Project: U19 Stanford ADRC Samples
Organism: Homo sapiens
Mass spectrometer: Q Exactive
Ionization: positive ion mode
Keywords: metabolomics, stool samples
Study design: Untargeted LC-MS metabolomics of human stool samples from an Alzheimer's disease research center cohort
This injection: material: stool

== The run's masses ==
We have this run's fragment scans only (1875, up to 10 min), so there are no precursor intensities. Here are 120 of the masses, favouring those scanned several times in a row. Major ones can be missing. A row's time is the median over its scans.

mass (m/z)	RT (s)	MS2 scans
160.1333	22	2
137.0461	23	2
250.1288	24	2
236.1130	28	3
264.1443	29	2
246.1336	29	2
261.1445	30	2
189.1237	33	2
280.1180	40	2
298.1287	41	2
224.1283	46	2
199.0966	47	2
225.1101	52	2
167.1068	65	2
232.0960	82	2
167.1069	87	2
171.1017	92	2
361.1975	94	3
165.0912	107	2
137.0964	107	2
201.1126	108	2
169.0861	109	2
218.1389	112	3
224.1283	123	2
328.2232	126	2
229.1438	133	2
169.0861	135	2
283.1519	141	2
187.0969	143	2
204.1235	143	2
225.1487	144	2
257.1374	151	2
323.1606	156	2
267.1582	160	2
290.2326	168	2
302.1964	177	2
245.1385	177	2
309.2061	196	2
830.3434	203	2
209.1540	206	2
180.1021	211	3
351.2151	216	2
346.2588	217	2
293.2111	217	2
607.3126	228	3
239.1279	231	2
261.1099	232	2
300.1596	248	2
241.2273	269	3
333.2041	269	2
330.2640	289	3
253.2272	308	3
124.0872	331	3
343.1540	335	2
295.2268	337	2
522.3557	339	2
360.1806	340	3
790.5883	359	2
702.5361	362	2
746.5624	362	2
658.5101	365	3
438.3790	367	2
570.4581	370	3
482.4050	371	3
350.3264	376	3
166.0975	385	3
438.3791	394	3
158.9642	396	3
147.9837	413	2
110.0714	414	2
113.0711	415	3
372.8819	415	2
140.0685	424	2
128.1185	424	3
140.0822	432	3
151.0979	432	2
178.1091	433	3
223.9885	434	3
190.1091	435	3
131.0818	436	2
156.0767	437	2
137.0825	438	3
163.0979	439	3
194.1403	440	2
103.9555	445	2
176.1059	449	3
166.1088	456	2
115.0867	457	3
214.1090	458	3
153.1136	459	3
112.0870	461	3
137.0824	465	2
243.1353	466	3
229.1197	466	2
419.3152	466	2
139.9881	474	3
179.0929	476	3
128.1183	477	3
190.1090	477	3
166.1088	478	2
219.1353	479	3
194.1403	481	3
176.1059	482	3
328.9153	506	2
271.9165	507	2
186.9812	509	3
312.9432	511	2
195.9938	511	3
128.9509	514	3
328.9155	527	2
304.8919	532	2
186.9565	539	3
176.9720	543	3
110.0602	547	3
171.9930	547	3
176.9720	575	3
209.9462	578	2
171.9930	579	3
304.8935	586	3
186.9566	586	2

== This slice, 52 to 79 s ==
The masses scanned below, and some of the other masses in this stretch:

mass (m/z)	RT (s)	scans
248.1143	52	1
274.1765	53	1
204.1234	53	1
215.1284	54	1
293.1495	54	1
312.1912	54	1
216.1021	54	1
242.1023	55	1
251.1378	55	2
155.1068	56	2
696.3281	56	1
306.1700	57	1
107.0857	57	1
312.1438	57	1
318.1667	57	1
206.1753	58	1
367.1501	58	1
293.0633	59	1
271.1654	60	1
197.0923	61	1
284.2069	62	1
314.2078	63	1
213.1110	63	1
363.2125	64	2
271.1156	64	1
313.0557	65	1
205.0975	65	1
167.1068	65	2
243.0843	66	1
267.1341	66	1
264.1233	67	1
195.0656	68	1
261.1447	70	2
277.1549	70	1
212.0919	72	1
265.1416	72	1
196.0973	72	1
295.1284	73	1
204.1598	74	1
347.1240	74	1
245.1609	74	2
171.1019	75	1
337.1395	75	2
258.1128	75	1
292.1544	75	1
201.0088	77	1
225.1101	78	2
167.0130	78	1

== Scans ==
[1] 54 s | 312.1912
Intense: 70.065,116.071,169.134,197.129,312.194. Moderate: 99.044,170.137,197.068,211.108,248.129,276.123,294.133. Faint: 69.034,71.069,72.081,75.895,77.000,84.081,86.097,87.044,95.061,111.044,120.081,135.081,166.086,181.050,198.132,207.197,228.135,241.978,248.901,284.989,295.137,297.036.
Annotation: Ion C15H26N3O4+, likely [M+H]+ of C15H25N3O4; structure open.
Chance of each structure for C15H25N3O4 [M+H]+:
- Pro-Val-Pro, CC(C)C(NC(=O)C1CCCN1)C(=O)N1CCCC1C(=O)O (0.15)
- Val-pro-pro, CC(C)C(N)C(=O)N1CCCC1C(=O)N1CCCC1C(=O)O (0.12)
- other (0.73)
Annotated peaks:
- m/z 312.194 precursor
- m/z 248.129 C14H18NO3+
- m/z 228.135 C10H18N3O3+ (C5H8O lost)
- m/z 211.108 C10H15N2O3+
- m/z 197.129 C10H17N2O2+
- m/z 197.068 C9H11NO4+•
- m/z 181.050 C9H9O4+
- m/z 169.134 C9H17N2O+
- m/z 166.086 C9H12NO2+
- m/z 120.081 C8H10N+
- m/z 116.071 C5H10NO2+
- m/z 111.044 C6H7O2+
- m/z 99.044 C5H7O2+
- m/z 95.061 C5H7N2+
- m/z 87.044 C4H7O2+
- m/z 86.097 C5H12N+
- m/z 84.081 C5H10N+
- m/z 72.081 C4H10N+
- m/z 70.065 C4H8N+
- m/z 69.034 C4H5O+

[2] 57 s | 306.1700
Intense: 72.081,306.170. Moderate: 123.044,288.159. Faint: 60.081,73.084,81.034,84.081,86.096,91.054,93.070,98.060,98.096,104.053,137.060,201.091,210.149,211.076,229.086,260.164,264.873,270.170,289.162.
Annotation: Ion formula probably C17H24NO4+.
Annotated peaks:
- m/z 306.170 precursor
- m/z 288.159 C17H22NO3+ (H2O lost)
- m/z 260.164 C16H22NO2+ (CH2O2 lost)
- m/z 229.086 C14H13O3+
- m/z 211.076 C14H11O2+
- m/z 210.149 C12H20NO2+ (C5H4O2 lost)
- m/z 137.060 C8H9O2+
- m/z 123.044 C7H7O2+
- m/z 98.096 C6H12N+
- m/z 98.060 C5H8NO+
- m/z 91.054 C7H7+
- m/z 86.096 C5H12N+
- m/z 84.081 C5H10N+
- m/z 81.034 C5H5O+
- m/z 72.081 C4H10N+
- m/z 60.081 C3H10N+

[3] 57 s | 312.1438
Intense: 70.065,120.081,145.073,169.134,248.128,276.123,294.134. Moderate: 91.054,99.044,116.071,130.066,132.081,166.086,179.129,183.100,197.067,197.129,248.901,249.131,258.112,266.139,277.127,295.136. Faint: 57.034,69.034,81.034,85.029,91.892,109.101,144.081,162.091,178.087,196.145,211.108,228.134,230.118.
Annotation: Ion C15H22NO6+, likely [M+H]+ of C15H21NO6; structure open.
Annotated peaks:
- m/z 294.134 C15H20NO5+ (H2O lost)
- m/z 276.123 C15H18NO4+ (2 H2O lost)
- m/z 266.139 C14H20NO4+ (CH2O2 lost)
- m/z 258.112 C15H16NO3+ (3 H2O lost)
- m/z 248.128 C14H18NO3+ (CH2O2 + H2O lost)
- m/z 230.118 C14H16NO2+
- m/z 178.087 C10H12NO2+
- m/z 166.086 C9H12NO2+
- m/z 162.091 C10H12NO+
- m/z 144.081 C10H10N+
- m/z 132.081 C9H10N+
- m/z 130.066 C9H8N+
- m/z 120.081 C8H10N+
- m/z 116.071 C5H10NO2+
- m/z 109.101 C8H13+
- m/z 99.044 C5H7O2+
- m/z 91.054 C7H7+
- m/z 85.029 C4H5O2+
- m/z 81.034 C5H5O+
- m/z 70.065 C4H8N+
- m/z 69.034 C4H5O+
- m/z 57.034 C3H5O+

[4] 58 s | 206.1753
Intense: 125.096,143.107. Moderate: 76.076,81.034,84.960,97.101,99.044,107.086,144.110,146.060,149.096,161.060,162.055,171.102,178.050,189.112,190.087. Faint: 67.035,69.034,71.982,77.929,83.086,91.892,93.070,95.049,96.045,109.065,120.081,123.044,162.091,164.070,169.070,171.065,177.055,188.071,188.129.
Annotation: Composition C10H24NO3+; not identified further.
Annotated peaks:
- m/z 143.107 C8H15O2+
- m/z 125.096 C8H13O+
- m/z 109.065 C7H9O+
- m/z 107.086 C8H11+
- m/z 99.044 C5H7O2+
- m/z 97.101 C7H13+
- m/z 95.049 C6H7O+
- m/z 93.070 C7H9+
- m/z 83.086 C6H11+
- m/z 81.034 C5H5O+
- m/z 69.034 C4H5O+

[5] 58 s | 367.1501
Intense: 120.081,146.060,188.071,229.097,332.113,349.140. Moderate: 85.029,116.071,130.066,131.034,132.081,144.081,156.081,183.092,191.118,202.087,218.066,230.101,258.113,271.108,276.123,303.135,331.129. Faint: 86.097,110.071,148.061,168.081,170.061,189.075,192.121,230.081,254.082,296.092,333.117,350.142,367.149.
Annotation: Ion C17H23N2O7+, likely [M+H]+ of C17H22N2O7; structure open.
Chance of each structure for C17H22N2O7 [M+H]+:
- 1-beta-D-Glucopyranosyl-L-tryptophan, NC(Cc1cn(C2OC(CO)C(O)C(O)C2O)c2ccccc12)C(=O)O (0.09)
- Tryptophan 2-C-mannoside, NC(Cc1c(C2OC(CO)C(O)C(O)C2O)[nH]c2ccccc12)C(=O)O (0.06)
- other (0.85)
Annotated peaks:
- m/z 367.149 precursor
- m/z 349.140 C17H21N2O6+ (H2O lost)
- m/z 332.113 C17H18NO6+ (H2O + NH3 lost)
- m/z 331.129 C17H19N2O5+ (2 H2O lost)
- m/z 303.135 C16H19N2O4+ (CH2O2 + H2O lost)
- m/z 296.092 C17H14NO4+
- m/z 276.123 C15H18NO4+ (C2H5NO3 lost)
- m/z 271.108 C15H15N2O3+
- m/z 258.113 C15H16NO3+
- m/z 254.082 C15H12NO3+
- m/z 230.081 C13H12NO3+
- m/z 229.097 C13H13N2O2+
- m/z 218.066 C8H12NO6+
- m/z 202.087 C12H12NO2+
- m/z 191.118 C11H15N2O+
- m/z 188.071 C11H10NO2+
- m/z 183.092 C12H11N2+
- m/z 170.061 C11H8NO+
- m/z 168.081 C12H10N+
- m/z 156.081 C11H10N+
- m/z 148.061 C5H10NO4+
- m/z 146.060 C9H8NO+
- m/z 144.081 C10H10N+
- m/z 132.081 C9H10N+
- m/z 131.034 C5H7O4+
- m/z 130.066 C9H8N+
- m/z 120.081 C8H10N+
- m/z 116.071 C5H10NO2+
- m/z 86.097 C5H12N+
- m/z 85.029 C4H5O2+

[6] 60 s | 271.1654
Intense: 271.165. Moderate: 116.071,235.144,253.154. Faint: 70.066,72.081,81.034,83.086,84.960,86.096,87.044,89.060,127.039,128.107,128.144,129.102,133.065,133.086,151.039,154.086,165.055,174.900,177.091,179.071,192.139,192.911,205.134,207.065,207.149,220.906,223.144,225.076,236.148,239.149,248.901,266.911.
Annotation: Ion formula probably C13H23N2O4+.
Annotated peaks:
- m/z 271.165 precursor
- m/z 253.154 C13H21N2O3+ (H2O lost)
- m/z 235.144 C13H19N2O2+ (2 H2O lost)
- m/z 223.144 C12H19N2O2+ (CH4O2 lost)
- m/z 207.149 C12H19N2O+ (CH2O2 + H2O lost)
- m/z 205.134 C12H17N2O+
- m/z 192.139 C12H18NO+ (CH5NO3 lost)
- m/z 179.071 C10H11O3+
- m/z 177.091 C11H13O2+
- m/z 154.086 C8H12NO2+
- m/z 133.086 C6H13O3+
- m/z 133.065 C9H9O+
- m/z 129.102 C6H13N2O+
- m/z 128.144 C8H18N+
- m/z 128.107 C7H14NO+
- m/z 127.039 C6H7O3+
- m/z 116.071 C5H10NO2+
- m/z 89.060 C4H9O2+
- m/z 87.044 C4H7O2+
- m/z 86.096 C5H12N+
- m/z 83.086 C6H11+
- m/z 81.034 C5H5O+
- m/z 72.081 C4H10N+
- m/z 70.066 C4H8N+

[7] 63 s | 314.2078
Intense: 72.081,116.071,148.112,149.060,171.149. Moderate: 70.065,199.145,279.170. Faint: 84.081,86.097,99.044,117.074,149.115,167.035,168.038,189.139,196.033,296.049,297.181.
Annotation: Ion C15H28N3O4+, likely [M+H]+ of C15H27N3O4; structure open.
Chance of each structure for C15H27N3O4 [M+H]+:
- Val-Val-Pro, CC(C)C(N)C(=O)NC(C(=O)N1CCCC1C(=O)O)C(C)C (0.49)
- other (0.51)
Annotated peaks:
- m/z 297.181 C15H25N2O4+ (NH3 lost)
- m/z 279.170 C15H23N2O3+ (H2O + NH3 lost)
- m/z 199.145 C10H19N2O2+
- m/z 189.139 C12H17N2+
- m/z 171.149 C9H19N2O+
- m/z 167.035 C8H7O4+
- m/z 149.060 C9H9O2+
- m/z 148.112 C10H14N+
- m/z 116.071 C5H10NO2+
- m/z 72.081 C4H10N+
- m/z 70.065 C4H8N+

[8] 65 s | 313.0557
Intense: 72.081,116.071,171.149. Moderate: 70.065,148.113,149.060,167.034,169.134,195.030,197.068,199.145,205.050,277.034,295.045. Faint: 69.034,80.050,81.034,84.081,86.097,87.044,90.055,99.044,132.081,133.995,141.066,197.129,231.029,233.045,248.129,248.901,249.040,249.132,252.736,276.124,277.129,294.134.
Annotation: Mass differences fit H2O to 295.045, 2 H2O to 277.034. Low-mass fragments fit 99.044 C5H7O2+, 72.081 C4H10N+, 70.065 C4H8N+, 69.034 C4H5O+. Possible markers: 70.065 (proline immonium). Formula: undetermined. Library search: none.

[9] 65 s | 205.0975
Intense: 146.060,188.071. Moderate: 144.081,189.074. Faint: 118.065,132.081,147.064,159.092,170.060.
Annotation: Putatively Tryptophan (C11H12N2O2, [M+H]+): c1ccc2[nH]cc(CC(N)C(=O)O)c2c1 Ambiguous: O=C(O)CNCc1c[nH]c2ccccc12 fits too.
Annotated peaks:
- m/z 188.071 C11H10NO2+ (NH3 lost)
- m/z 170.060 C11H8NO+ (H2O + NH3 lost)
- m/z 159.092 C10H11N2+ (CH2O2 lost)
- m/z 146.060 C9H8NO+ (C2H5NO lost)
- m/z 144.081 C10H10N+ (CH3NO2 lost)
- m/z 132.081 C9H10N+ (C2H3NO2 lost)
- m/z 118.065 C8H8N+ (C3H5NO2 lost)

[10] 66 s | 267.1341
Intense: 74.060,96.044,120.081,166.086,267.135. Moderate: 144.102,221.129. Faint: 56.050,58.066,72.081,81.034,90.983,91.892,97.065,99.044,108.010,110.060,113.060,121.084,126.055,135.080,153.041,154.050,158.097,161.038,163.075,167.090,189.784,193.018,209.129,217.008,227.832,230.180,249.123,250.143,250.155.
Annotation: C13H18N2O4, [M+H]+: H-Thr-Phe-OH or an isomer (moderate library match). CC(O)C(N)C(=O)NC(Cc1ccccc1)C(=O)O.
Annotated peaks:
- m/z 267.135 precursor
- m/z 249.123 C13H17N2O3+ (H2O lost)
- m/z 221.129 C12H17N2O2+ (CH2O2 lost)
- m/z 166.086 C9H12NO2+
- m/z 158.097 C11H12N+
- m/z 120.081 C8H10N+
- m/z 74.060 C3H8NO+
- m/z 72.081 C4H10N+
- m/z 58.066 C3H8N+
- m/z 56.050 C3H6N+

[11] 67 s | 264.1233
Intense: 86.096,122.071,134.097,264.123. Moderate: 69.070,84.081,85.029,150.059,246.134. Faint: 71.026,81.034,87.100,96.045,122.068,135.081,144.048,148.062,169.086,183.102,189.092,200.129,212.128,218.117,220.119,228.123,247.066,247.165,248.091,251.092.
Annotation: Ion formula probably C14H18NO4+. Class: Carboxylic acids and derivatives.
Annotated peaks:
- m/z 264.123 precursor
- m/z 248.091 C13H14NO4+ (CH4 lost)
- m/z 218.117 C13H16NO2+ (CH2O2 lost)
- m/z 189.092 C12H13O2+ (C2H5NO2 lost)
- m/z 183.102 C10H15O3+ (C4H3NO lost)
- m/z 169.086 C9H13O3+ (C5H5NO lost)
- m/z 135.081 C9H11O+
- m/z 134.097 C9H12N+
- m/z 96.045 C5H6NO+
- m/z 86.096 C5H12N+
- m/z 85.029 C4H5O2+
- m/z 84.081 C5H10N+
- m/z 81.034 C5H5O+
- m/z 69.070 C5H9+

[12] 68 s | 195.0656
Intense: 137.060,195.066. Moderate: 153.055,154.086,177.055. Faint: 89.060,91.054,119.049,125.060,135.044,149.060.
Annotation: Ion C10H11O4+, likely [M+H]+ of C10H10O4; structure open.
Annotated peaks:
- m/z 195.066 precursor
- m/z 177.055 C10H9O3+ (H2O lost)
- m/z 153.055 C8H9O3+ (C2H2O lost)
- m/z 149.060 C9H9O2+ (CH2O2 lost)
- m/z 137.060 C8H9O2+ (C2H2O2 lost)
- m/z 125.060 C7H9O2+ (C3H2O2 lost)
- m/z 119.049 C8H7O+ (C2H4O3 lost)
- m/z 91.054 C7H7+

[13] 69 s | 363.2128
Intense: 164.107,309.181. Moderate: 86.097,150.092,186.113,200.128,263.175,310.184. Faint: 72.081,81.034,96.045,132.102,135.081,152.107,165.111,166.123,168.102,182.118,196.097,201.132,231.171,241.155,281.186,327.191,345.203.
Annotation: Ion C16H31N2O7+, likely [M+H]+ of C16H30N2O7; structure open.
Annotated peaks:
- m/z 345.203 C16H29N2O6+ (H2O lost)
- m/z 327.191 C16H27N2O5+ (2 H2O lost)
- m/z 309.181 C16H25N2O4+ (3 H2O lost)
- m/z 281.186 C15H25N2O3+
- m/z 263.175 C15H23N2O2+
- m/z 241.155 C12H21N2O3+
- m/z 200.128 C10H18NO3+
- m/z 196.097 C10H14NO3+
- m/z 186.113 C9H16NO3+
- m/z 182.118 C10H16NO2+
- m/z 168.102 C9H14NO2+
- m/z 166.123 C10H16NO+
- m/z 164.107 C10H14NO+
- m/z 152.107 C9H14NO+
- m/z 150.092 C9H12NO+
- m/z 132.102 C6H14NO2+
- m/z 96.045 C5H6NO+
- m/z 86.097 C5H12N+
- m/z 81.034 C5H5O+
- m/z 72.081 C4H10N+

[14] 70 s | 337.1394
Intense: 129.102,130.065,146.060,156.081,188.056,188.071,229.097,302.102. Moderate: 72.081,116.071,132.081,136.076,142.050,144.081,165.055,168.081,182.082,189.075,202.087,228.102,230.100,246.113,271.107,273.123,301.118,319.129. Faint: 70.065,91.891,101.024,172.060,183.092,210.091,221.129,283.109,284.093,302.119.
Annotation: Ion C16H21N2O6+, likely [M+H]+ of C16H20N2O6; structure open.
Annotated peaks:
- m/z 319.129 C16H19N2O5+ (H2O lost)
- m/z 302.102 C16H16NO5+ (H2O + NH3 lost)
- m/z 301.118 C16H17N2O4+ (2 H2O lost)
- m/z 284.093 C16H14NO4+ (2 H2O + NH3 lost)
- m/z 283.109 C16H15N2O3+ (3 H2O lost)
- m/z 273.123 C15H17N2O3+ (CH2O2 + H2O lost)
- m/z 271.107 C15H15N2O3+
- m/z 246.113 C14H16NO3+ (C2H5NO3 lost)
- m/z 229.097 C13H13N2O2+
- m/z 228.102 C14H14NO2+
- m/z 221.129 C12H17N2O2+
- m/z 210.091 C14H12NO+
- m/z 202.087 C12H12NO2+
- m/z 188.071 C11H10NO2+
- m/z 188.056 C7H10NO5+
- m/z 183.092 C12H11N2+
- m/z 182.082 C9H12NO3+
- m/z 172.060 C7H10NO4+
- m/z 168.081 C12H10N+
- m/z 165.055 C9H9O3+
- m/z 156.081 C11H10N+
- m/z 146.060 C9H8NO+
- m/z 144.081 C10H10N+
- m/z 142.050 C6H8NO3+
- m/z 136.076 C8H10NO+
- m/z 132.081 C9H10N+
- m/z 130.065 C9H8N+
- m/z 129.102 C6H13N2O+
- m/z 116.071 C5H10NO2+
- m/z 101.024 C4H5O3+
- m/z 72.081 C4H10N+
- m/z 70.065 C4H8N+

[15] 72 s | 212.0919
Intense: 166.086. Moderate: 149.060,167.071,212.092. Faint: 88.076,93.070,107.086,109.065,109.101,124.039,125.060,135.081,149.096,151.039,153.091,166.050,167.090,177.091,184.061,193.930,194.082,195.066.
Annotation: Comes out with scan 12, and together they fit one molecule, C10H10O4, as [M+H]+ there and [M+NH4]+ here. That would make the ion C10H14NO4+.
Chance of each structure for C10H13NO4 [M+H]+:
- methyldopa, CC(N)(Cc1ccc(O)c(O)c1)C(=O)O (0.17)
- 2-amino-3-(2,5-dihydroxy-4-methylphenyl)propanoic acid, Cc1cc(O)c(CC(N)C(=O)O)cc1O (0.05)
- 5-hydroxy-3-methyl-tyrosine, Cc1cc(CC(N)C(=O)O)cc(O)c1O (0.03)
- other (0.75)
Annotated peaks:
- m/z 212.092 precursor
- m/z 167.071 C9H11O3+ (CH3NO lost)
- m/z 166.086 C9H12NO2+ (CH2O2 lost)
- m/z 166.050 C8H8NO3+ (C2H6O lost)
- m/z 149.060 C9H9O2+ (CH5NO2 lost)
- m/z 125.060 C7H9O2+ (C3H5NO2 lost)
- m/z 109.065 C7H9O+
- m/z 107.086 C8H11+
- m/z 88.076 C4H10NO+

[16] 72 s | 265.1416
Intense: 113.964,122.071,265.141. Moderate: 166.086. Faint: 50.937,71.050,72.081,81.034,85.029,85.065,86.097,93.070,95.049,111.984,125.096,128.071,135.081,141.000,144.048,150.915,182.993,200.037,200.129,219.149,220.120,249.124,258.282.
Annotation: Mass differences fit CH3NO to 220.120. Low-mass fragments fit 128.071 C6H10NO2+, 125.096 C8H13O+, 122.071 C6H8N3+, 93.070 C7H9+, 86.097 C5H12N+, 85.029 C4H5O2+, 81.034 C5H5O+, 72.081 C4H10N+, 71.050 C4H7O+. Possible markers: 86.097 (leucine or isoleucine immonium). Formula: undetermined. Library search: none.

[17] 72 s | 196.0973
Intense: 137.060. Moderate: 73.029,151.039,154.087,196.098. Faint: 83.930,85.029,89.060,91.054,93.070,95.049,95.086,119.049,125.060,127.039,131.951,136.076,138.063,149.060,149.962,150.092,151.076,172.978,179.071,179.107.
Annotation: Tentative: N-Acetyldopamine (C10H13NO3, [M+H]+), CC(=O)NCCc1ccc(O)c(O)c1, or a close isomer.
Annotated peaks:
- m/z 196.098 precursor
- m/z 179.071 C10H11O3+ (NH3 lost)
- m/z 154.087 C8H12NO2+ (C2H2O lost)
- m/z 151.076 C9H11O2+ (CH3NO lost)
- m/z 151.039 C8H7O3+ (C2H7N lost)
- m/z 137.060 C8H9O2+ (C2H5NO lost)
- m/z 125.060 C7H9O2+ (C3H5NO lost)
- m/z 119.049 C8H7O+ (C2H7NO2 lost)
- m/z 95.086 C7H11+
- m/z 95.049 C6H7O+
- m/z 93.070 C7H9+
- m/z 91.054 C7H7+
- m/z 89.060 C4H9O2+
- m/z 85.029 C4H5O2+

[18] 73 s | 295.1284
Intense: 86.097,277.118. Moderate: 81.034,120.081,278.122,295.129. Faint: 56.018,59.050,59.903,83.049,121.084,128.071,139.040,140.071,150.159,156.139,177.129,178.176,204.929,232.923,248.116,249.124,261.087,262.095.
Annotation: Ion C14H19N2O5+, likely [M+H]+ of C14H18N2O5; structure open.
Annotated peaks:
- m/z 295.129 precursor
- m/z 277.118 C14H17N2O4+ (H2O lost)
- m/z 261.087 C13H13N2O4+
- m/z 249.124 C13H17N2O3+ (CH2O2 lost)
- m/z 140.071 C7H10NO2+
- m/z 139.040 C7H7O3+
- m/z 128.071 C6H10NO2+
- m/z 120.081 C8H10N+
- m/z 86.097 C5H12N+
- m/z 83.049 C5H7O+
- m/z 81.034 C5H5O+

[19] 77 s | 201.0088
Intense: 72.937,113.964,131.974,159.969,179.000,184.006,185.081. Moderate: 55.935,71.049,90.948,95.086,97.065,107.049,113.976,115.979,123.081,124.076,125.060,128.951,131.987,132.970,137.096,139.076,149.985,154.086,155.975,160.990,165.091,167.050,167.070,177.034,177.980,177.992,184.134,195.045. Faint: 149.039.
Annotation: Likely iron adduct ion: FeC7H10N2Na+.

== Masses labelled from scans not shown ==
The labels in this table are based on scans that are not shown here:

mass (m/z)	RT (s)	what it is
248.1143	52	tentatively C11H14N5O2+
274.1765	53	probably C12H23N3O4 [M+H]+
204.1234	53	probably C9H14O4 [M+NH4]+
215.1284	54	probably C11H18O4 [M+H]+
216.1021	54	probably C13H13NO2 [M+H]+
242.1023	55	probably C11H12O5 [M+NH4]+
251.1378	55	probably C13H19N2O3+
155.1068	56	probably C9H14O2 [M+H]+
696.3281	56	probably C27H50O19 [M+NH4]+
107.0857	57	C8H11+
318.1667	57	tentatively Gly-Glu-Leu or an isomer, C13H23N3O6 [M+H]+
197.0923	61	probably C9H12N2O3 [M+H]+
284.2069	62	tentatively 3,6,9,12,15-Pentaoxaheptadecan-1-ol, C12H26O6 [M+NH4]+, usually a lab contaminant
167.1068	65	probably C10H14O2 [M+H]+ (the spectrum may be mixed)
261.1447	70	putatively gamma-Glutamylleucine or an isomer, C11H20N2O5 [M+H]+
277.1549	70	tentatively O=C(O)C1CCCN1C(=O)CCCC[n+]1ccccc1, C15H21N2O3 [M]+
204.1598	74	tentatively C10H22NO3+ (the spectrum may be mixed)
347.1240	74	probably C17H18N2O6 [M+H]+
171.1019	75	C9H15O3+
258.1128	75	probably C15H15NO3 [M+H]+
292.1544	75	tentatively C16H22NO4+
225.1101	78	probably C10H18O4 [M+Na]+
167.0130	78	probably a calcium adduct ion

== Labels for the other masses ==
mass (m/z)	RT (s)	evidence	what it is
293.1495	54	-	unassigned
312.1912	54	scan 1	probably C15H25N3O4 [M+H]+
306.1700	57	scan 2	tentatively C17H24NO4+
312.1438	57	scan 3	probably C15H21NO6 [M+H]+
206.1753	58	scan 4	C10H24NO3+
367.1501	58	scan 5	probably C17H22N2O7 [M+H]+
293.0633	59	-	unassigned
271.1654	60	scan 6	tentatively C13H23N2O4+
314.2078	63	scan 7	probably C15H27N3O4 [M+H]+
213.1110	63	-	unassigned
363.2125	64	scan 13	probably C16H30N2O7 [M+H]+
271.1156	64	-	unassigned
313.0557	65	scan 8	unassigned
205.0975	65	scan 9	putatively Tryptophan or an isomer, C11H12N2O2 [M+H]+
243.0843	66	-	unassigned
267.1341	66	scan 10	tentatively H-Thr-Phe-OH or an isomer, C13H18N2O4 [M+H]+
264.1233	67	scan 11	tentatively C14H18NO4+
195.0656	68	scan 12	probably C10H10O4 [M+H]+
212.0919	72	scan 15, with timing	probably [M+NH4]+ of the molecule that gives 195.0656 (C10H10O4)
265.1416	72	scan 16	unassigned
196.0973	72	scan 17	tentatively N-Acetyldopamine or an isomer, C10H13NO3 [M+H]+
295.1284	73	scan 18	probably C14H18N2O5 [M+H]+
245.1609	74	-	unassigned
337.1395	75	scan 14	probably C16H20N2O6 [M+H]+
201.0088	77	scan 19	probably an iron adduct ion

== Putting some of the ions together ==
- At 68 s, 2 masses probably come from one molecule, C10H10O4: 195.0656 [M+H]+ and 212.0919 [M+NH4]+.